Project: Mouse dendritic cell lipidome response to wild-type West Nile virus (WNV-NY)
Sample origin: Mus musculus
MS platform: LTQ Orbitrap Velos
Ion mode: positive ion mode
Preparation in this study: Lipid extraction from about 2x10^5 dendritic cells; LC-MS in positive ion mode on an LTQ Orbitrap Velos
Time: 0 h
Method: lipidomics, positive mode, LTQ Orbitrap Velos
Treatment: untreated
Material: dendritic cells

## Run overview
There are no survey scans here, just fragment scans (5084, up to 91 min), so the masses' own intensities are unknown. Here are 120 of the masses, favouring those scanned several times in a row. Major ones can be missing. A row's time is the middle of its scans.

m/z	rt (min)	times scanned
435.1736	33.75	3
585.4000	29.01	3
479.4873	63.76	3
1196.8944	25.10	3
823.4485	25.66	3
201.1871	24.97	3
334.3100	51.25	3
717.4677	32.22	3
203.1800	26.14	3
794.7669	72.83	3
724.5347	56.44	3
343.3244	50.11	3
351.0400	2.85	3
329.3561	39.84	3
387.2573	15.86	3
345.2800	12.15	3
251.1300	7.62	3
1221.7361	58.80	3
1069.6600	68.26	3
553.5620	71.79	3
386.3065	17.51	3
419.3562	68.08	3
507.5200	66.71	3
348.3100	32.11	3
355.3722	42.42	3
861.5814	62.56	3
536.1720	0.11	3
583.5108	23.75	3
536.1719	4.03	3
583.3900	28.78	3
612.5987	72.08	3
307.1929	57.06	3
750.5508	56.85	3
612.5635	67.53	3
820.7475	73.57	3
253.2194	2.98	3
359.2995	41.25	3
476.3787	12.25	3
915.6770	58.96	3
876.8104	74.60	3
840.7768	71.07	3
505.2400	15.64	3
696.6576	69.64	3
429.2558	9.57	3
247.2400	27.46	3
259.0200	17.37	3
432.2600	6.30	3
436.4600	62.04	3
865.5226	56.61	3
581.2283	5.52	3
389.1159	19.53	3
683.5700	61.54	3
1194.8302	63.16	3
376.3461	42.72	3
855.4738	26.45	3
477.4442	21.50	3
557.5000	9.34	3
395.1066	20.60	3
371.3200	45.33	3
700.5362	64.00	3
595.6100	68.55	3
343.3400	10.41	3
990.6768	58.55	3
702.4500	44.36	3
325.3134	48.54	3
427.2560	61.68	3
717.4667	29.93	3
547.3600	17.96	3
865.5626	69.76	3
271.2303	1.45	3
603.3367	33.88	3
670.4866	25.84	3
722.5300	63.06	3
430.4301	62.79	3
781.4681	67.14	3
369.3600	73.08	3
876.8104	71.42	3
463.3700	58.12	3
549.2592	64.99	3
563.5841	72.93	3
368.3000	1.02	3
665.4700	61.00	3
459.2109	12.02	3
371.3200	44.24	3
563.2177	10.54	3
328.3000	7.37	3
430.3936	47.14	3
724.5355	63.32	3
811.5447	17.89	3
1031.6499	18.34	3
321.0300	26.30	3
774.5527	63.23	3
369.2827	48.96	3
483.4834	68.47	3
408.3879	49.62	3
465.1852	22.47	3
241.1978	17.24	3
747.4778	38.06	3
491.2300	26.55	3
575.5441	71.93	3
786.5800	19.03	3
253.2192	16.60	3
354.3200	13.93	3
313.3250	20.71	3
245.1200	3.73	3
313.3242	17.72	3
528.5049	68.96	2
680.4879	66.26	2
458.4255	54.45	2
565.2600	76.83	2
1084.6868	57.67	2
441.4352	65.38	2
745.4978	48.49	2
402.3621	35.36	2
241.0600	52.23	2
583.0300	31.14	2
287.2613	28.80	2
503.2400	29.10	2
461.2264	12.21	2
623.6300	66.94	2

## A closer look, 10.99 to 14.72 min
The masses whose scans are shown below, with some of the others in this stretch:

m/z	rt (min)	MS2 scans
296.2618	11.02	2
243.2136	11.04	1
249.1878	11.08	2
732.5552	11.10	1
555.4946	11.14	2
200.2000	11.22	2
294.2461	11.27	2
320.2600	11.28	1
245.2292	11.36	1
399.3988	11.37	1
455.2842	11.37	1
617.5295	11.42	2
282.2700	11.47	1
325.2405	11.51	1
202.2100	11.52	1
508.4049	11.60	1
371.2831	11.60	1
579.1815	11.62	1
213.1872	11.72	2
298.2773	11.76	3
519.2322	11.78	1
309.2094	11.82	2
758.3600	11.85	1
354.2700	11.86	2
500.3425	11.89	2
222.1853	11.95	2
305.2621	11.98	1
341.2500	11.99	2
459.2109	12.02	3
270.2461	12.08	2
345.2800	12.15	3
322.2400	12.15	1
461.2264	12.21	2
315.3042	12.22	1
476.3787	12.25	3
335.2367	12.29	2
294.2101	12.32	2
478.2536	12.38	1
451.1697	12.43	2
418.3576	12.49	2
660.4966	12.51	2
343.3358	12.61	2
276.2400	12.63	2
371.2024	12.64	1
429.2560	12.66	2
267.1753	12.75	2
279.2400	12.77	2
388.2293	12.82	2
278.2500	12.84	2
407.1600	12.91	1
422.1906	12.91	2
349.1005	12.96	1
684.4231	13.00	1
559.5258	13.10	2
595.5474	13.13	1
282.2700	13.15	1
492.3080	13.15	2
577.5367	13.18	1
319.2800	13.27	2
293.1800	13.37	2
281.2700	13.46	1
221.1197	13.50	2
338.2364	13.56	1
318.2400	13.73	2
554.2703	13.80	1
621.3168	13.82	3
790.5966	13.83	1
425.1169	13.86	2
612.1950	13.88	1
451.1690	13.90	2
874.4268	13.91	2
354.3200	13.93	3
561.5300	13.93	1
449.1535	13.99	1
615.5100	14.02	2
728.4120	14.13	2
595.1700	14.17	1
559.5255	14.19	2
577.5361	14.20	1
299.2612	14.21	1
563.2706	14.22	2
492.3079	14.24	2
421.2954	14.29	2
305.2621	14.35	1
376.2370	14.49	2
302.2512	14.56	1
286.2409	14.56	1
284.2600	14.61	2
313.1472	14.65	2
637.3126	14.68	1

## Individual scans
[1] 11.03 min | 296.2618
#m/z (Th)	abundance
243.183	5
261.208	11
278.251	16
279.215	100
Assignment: Ion formula C18H34NO2+; adduct and structure open. A better scan would help confirm this. Some main peaks are unassigned, so the spectrum may be mixed.

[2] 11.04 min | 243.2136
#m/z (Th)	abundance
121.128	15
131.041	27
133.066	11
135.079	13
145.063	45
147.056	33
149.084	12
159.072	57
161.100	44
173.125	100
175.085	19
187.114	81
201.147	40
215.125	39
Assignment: Ion formula probably C18H27+. May be an in-source fragment. Some main peaks are unassigned, so the spectrum may be mixed.

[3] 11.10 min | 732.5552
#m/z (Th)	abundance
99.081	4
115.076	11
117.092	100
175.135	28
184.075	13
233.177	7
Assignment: [M+NH4]+ of C36H74O13, probably PPG (12), CC(O)COC(C)COC(C)COC(C)COC(C)COC(C)COC(C)COC(C)COC(C)COC(C)COC(C)COC(C)CO. Estimated probability 0.89. Likely class: Organooxygen compounds.
Assigned peaks: 99.081 C6H11O+; 115.076 C6H11O2+; 117.092 C6H13O2+; 175.135 C9H19O3+; 233.177 C12H25O4+
Candidates for C36H74O13 [M+NH4]+, with the chance of each: 89% PPG (12), CC(O)COC(C)COC(C)COC(C)COC(C)COC(C)COC(C)COC(C)COC(C)COC(C)COC(C)COC(C)CO; 11% not listed

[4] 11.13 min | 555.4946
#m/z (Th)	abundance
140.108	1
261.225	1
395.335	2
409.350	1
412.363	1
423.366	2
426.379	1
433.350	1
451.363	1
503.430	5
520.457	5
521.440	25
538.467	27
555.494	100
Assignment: Mass differences fit NH3 to 538.467, H2O + NH3 to 520.457. Formula candidates: C36H63N2O2+ 0.39; C31H63N4O4+ 0.16; C33H67N2O2S+ 0.09.

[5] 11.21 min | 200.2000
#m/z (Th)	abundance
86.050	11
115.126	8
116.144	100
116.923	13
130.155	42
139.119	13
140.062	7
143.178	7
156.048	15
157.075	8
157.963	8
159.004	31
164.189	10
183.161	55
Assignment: Ion formula probably C12H26NO+. A better scan would help confirm this.

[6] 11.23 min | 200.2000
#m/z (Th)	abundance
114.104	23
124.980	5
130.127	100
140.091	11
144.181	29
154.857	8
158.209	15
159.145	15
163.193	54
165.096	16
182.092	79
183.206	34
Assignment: Ion formula probably C12H26NO+. A better scan would help confirm this. Some main peaks are unassigned, so the spectrum may be mixed.

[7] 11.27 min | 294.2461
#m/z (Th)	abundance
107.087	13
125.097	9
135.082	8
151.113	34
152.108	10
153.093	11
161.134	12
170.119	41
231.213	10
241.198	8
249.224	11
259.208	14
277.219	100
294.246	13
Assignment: Ion formula probably C18H32NO2+. Estimated probability 0.80.
Assigned peaks: 107.087 C8H11+; 125.097 C8H13O+; 135.082 C9H11O+; 151.113 C10H15O+; 152.108 C9H14NO+; 153.093 C9H13O2+; 161.134 C12H17+; 170.119 C9H16NO2+; 231.213 C17H27+ (loss of CH5NO2); 241.198 C18H25+ (loss of 2 H2O + NH3); 249.224 C17H29O+ (loss of CH3NO); 259.208 C18H27O+ (loss of H2O + NH3); 277.219 C18H29O2+ (loss of NH3); 294.246 C18H32NO2+ (precursor)

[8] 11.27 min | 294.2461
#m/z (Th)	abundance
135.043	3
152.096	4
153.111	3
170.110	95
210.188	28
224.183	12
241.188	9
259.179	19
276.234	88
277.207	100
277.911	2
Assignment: Ion formula C18H32NO2+; adduct and structure open. A better scan would help confirm this. Some main peaks are unassigned, so the spectrum may be mixed.

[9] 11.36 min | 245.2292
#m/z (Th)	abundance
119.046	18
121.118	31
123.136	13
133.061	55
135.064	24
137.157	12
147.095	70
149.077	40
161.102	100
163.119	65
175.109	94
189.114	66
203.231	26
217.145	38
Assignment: Ion formula probably C18H29+. A better scan would help confirm this. Some main peaks are unassigned, so the spectrum may be mixed.

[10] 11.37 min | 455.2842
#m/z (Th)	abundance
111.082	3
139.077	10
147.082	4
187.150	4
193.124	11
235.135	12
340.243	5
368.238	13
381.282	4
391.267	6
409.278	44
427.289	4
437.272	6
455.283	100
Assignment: Ion formula probably C28H39O5+. Estimated probability 0.87.
Assigned peaks: 111.082 C7H11O+; 139.077 C8H11O2+; 147.082 C10H11O+; 187.150 C14H19+; 193.124 C12H17O2+; 235.135 C14H19O3+; 381.282 C26H37O2+ (loss of C2H2O3); 391.267 C27H35O2+ (loss of CH2O2 + H2O); 409.278 C27H37O3+ (loss of CH2O2); 427.289 C27H39O4+ (loss of CO); 437.272 C28H37O4+ (loss of H2O); 455.283 C28H39O5+ (precursor)

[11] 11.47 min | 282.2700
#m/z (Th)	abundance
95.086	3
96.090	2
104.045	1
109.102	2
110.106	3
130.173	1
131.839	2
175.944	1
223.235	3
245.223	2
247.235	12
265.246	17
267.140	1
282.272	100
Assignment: Mass differences fit NH3 to 265.246, H2O + NH3 to 247.235.

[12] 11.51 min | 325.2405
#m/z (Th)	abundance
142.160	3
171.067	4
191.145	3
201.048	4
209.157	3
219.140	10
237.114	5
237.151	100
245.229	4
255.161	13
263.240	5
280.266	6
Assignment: C19H33O4+; most likely C19H32O4 as [M+H]+. No structure assigned. Estimated probability 0.76.
Assigned peaks: 237.151 C14H21O3+ (loss of C5H12O); 255.161 C14H23O4+ (loss of C5H10); 263.240 C18H31O+ (loss of CH2O3)

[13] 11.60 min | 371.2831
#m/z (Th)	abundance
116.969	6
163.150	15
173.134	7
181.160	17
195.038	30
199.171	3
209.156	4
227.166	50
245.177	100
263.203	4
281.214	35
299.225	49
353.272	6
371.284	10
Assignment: Formula candidates: C21H39O5+ 0.73. If right, neutral C21H38O5, [M+H]+. Under C21H39O5+: fragment formulas: 353.272 C21H37O4+, 299.225 C17H31O4+, 281.214 C17H29O3+, 245.177 C13H25O4+, 227.166 C13H23O3+, 209.156 C13H21O2+, 181.160 C12H21O+, 173.134 C13H17+, 163.150 C12H19+.

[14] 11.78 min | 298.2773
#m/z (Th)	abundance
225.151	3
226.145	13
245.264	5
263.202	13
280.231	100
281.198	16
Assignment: Ion formula C18H36NO2+; adduct and structure open. A better scan would help confirm this. Some main peaks are unassigned, so the spectrum may be mixed.

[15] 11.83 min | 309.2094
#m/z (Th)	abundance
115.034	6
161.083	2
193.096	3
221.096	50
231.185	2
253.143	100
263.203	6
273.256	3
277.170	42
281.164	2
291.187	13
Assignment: Ion formula C18H29O4+; adduct and structure open. A better scan would help confirm this. Some main peaks are unassigned, so the spectrum may be mixed.

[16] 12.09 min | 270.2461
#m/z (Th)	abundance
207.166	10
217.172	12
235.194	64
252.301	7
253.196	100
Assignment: Ion formula C16H32NO2+; adduct and structure open. A better scan would help confirm this. Some main peaks are unassigned, so the spectrum may be mixed.

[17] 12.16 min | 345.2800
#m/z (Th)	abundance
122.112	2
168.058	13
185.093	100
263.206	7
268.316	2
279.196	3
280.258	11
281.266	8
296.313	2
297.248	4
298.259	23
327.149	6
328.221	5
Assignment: Formula candidates: C18H37N2O4+ 0.08.

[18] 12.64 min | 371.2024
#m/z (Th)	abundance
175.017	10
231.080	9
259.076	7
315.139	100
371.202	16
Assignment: Mass differences fit C4H8 to 315.139. Formula candidates: C18H31N2O4S+ 0.23.

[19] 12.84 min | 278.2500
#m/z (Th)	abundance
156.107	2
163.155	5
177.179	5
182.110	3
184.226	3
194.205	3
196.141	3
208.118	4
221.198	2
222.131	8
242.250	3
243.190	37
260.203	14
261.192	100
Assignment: Ion formula C18H32NO+; adduct and structure open. A better scan would help confirm this. Some main peaks are unassigned, so the spectrum may be mixed.

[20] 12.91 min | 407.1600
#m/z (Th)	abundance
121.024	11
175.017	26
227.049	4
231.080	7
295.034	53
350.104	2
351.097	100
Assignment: Mass differences fit C4H8 to 351.097. Formula candidates: C18H23N4O7+ 0.15.

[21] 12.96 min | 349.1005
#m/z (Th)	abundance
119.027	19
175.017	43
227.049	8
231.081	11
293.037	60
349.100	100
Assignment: Mass differences fit C4H8 to 293.037. Formula candidates: C15H17N4O4S+ 0.17.

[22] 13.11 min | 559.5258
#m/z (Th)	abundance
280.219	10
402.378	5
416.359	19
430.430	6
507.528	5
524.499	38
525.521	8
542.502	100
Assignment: Ion formula probably C36H67N2O2+. A better scan would help confirm this. Estimated probability 0.80.
Assigned peaks: 402.378 C27H48NO+; 416.359 C27H46NO2+; 542.502 C36H64NO2+ (loss of NH3)

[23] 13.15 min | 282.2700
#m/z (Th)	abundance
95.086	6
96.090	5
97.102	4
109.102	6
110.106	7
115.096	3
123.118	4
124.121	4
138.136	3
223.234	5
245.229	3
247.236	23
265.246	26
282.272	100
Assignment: Mass differences fit NH3 to 265.246, H2O + NH3 to 247.236.

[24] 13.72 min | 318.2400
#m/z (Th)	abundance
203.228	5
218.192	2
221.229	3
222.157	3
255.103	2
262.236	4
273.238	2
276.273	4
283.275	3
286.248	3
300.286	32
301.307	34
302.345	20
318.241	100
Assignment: Ion formula probably C18H33NNaO2+. Another ion of the same compound would help confirm this.

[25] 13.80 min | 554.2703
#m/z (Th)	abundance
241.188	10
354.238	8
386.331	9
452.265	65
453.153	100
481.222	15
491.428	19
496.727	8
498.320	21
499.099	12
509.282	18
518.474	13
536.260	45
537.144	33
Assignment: Mass differences fit H2O to 536.260. Formula candidates: C24H46NO9P2+ 0.18.

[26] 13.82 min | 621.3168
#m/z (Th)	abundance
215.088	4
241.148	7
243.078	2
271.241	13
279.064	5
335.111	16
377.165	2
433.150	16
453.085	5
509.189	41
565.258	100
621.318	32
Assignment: C33H51O7P2+; most likely C33H50O7P2 as [M+H]+. No structure assigned. A better scan would help confirm this. Estimated probability 0.89.
Assigned peaks: 509.189 C25H35O7P2+; 565.258 C29H43O7P2+ (loss of C4H8); 621.318 C33H51O7P2+ (precursor)
Candidates for C33H50O7P2 [M+H]+, with the chance of each: 29% CC(C)(C)c1ccc(OP2OCC3(CO2)COP(=O)(Oc2ccc(C(C)(C)C)cc2C(C)(C)C)OC3)c(C(C)(C)C)c1; 3% CC(C)(C)c1ccc(OP2(=O)OCC3(CO2)COP(=O)(c2ccc(C(C)(C)C)cc2C(C)(C)C)OC3)c(C(C)(C)C)c1 (in silico); 68% not listed

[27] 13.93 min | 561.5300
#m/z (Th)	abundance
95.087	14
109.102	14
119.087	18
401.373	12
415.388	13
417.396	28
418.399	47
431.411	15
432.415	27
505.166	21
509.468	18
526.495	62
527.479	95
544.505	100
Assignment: Mass differences fit NH3 to 544.505, H2O + NH3 to 526.495.

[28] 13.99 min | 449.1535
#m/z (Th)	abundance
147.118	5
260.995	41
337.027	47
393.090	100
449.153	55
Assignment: Mass differences fit C4H8 to 393.090. Formula candidates: C20H25N4O6S+ 0.09.

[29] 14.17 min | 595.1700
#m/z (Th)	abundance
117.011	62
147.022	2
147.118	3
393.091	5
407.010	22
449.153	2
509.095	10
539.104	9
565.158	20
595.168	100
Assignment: Mass differences fit CH2O to 565.158, C4H8 to 539.104.

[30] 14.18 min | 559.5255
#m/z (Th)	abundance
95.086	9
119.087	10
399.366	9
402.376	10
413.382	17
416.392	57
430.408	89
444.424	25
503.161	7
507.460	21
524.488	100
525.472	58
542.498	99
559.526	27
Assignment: Ion formula probably C36H67N2O2+. Estimated probability 0.81.
Assigned peaks: 95.086 C7H11+; 119.087 C9H11+; 399.366 C28H47O+; 402.376 C27H48NO+; 413.382 C29H49O+; 416.392 C28H50NO+; 430.408 C29H52NO+; 444.424 C30H54NO+; 524.488 C36H62NO+ (loss of H2O + NH3); 542.498 C36H64NO2+ (loss of NH3); 559.526 C36H67N2O2+ (precursor)

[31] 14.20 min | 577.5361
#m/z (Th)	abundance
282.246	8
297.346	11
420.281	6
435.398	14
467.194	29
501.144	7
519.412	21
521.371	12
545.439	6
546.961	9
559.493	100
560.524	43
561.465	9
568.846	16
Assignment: Ion formula probably C36H69N2O3+. Another ion of the same compound would help confirm this.

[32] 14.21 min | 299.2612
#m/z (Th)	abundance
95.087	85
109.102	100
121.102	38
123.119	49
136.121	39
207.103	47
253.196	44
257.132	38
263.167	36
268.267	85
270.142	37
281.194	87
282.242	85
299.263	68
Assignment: C18H35O3+; most likely C18H34O3 as [M+H]+. No structure assigned.

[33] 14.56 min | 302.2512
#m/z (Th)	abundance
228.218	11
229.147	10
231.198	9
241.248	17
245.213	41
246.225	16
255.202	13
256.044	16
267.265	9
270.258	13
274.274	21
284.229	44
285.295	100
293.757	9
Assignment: Ion formula probably C18H33NNaO+. Another ion of the same compound would help confirm this.

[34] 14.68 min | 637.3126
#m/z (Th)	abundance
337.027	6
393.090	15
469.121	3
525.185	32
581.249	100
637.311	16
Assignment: Mass differences fit C4H8 to 581.249. Formula candidates: C29H49O15+ 0.42.

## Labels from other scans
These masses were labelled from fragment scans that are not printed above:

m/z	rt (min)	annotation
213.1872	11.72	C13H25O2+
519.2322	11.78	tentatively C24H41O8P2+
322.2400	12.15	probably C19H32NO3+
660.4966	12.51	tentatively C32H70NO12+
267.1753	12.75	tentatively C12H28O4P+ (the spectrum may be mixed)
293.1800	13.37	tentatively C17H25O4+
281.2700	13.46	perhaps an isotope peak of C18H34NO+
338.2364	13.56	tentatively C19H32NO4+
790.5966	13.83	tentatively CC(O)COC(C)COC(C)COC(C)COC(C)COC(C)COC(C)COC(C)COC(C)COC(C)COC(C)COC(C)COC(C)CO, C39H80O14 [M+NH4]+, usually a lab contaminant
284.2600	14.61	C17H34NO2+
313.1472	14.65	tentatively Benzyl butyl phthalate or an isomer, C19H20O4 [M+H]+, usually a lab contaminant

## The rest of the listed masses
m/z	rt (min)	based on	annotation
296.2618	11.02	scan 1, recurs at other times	probably C18H34NO2+ (the spectrum may be mixed) (perhaps background, or a peak's tail)
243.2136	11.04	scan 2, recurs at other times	tentatively C18H27+ (the spectrum may be mixed) (perhaps background, or a peak's tail)
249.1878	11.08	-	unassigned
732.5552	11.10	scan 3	likely PPG (12), C36H74O13 [M+NH4]+, usually a lab contaminant
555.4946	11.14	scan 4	unassigned
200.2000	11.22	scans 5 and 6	tentatively C12H26NO+
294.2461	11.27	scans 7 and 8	tentatively C18H32NO2+
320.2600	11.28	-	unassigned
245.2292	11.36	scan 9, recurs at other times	tentatively C18H29+ (the spectrum may be mixed) (perhaps background, or a peak's tail)
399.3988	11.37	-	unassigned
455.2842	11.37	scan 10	tentatively C28H39O5+
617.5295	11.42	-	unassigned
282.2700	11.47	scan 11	unassigned
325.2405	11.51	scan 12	probably C19H32O4 [M+H]+
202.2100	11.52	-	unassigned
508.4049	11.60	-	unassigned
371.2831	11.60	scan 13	unassigned
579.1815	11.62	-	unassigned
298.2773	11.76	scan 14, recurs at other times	probably C18H36NO2+ (the spectrum may be mixed) (perhaps background, or a peak's tail)
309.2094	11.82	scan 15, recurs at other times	probably C18H29O4+ (the spectrum may be mixed) (perhaps background, or a peak's tail)
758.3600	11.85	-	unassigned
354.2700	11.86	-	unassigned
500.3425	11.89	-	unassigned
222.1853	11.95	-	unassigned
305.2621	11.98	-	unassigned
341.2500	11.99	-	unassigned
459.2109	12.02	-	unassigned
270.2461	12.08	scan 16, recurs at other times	probably C16H32NO2+ (the spectrum may be mixed) (perhaps background, or a peak's tail)
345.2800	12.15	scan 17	unassigned
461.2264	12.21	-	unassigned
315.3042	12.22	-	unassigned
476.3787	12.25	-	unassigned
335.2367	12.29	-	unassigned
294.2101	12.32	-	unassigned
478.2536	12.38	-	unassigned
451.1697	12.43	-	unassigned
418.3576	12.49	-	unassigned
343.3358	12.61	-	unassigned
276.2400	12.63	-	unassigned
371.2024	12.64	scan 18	unassigned
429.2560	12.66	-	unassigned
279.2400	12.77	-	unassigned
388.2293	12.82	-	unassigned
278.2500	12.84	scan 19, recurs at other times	probably C18H32NO+ (the spectrum may be mixed) (perhaps background, or a peak's tail)
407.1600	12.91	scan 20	unassigned
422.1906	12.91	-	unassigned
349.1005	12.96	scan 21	unassigned
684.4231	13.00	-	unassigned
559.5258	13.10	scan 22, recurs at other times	tentatively C36H67N2O2+ (perhaps background, or a peak's tail)
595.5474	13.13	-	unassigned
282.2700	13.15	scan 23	unassigned
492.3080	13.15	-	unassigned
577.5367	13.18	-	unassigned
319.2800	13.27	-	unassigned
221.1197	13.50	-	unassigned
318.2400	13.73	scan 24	tentatively C18H33NNaO2+
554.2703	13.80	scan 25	unassigned
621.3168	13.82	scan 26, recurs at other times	probably C33H50O7P2 [M+H]+ (perhaps background, or a peak's tail)
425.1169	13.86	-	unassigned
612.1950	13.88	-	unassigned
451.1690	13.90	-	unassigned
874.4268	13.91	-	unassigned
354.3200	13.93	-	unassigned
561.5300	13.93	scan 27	unassigned
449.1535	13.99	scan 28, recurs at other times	unassigned (perhaps background, or a peak's tail)
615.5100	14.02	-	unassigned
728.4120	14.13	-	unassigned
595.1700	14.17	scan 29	unassigned
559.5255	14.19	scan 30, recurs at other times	tentatively C36H67N2O2+ (perhaps background, or a peak's tail)
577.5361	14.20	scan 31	tentatively C36H69N2O3+
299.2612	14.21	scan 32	probably C18H34O3 [M+H]+
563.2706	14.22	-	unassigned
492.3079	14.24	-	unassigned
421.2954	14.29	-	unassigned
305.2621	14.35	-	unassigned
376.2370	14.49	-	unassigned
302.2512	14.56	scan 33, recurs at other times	tentatively C18H33NNaO+ (perhaps background, or a peak's tail)
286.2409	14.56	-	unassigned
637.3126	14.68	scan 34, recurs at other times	unassigned (perhaps background, or a peak's tail)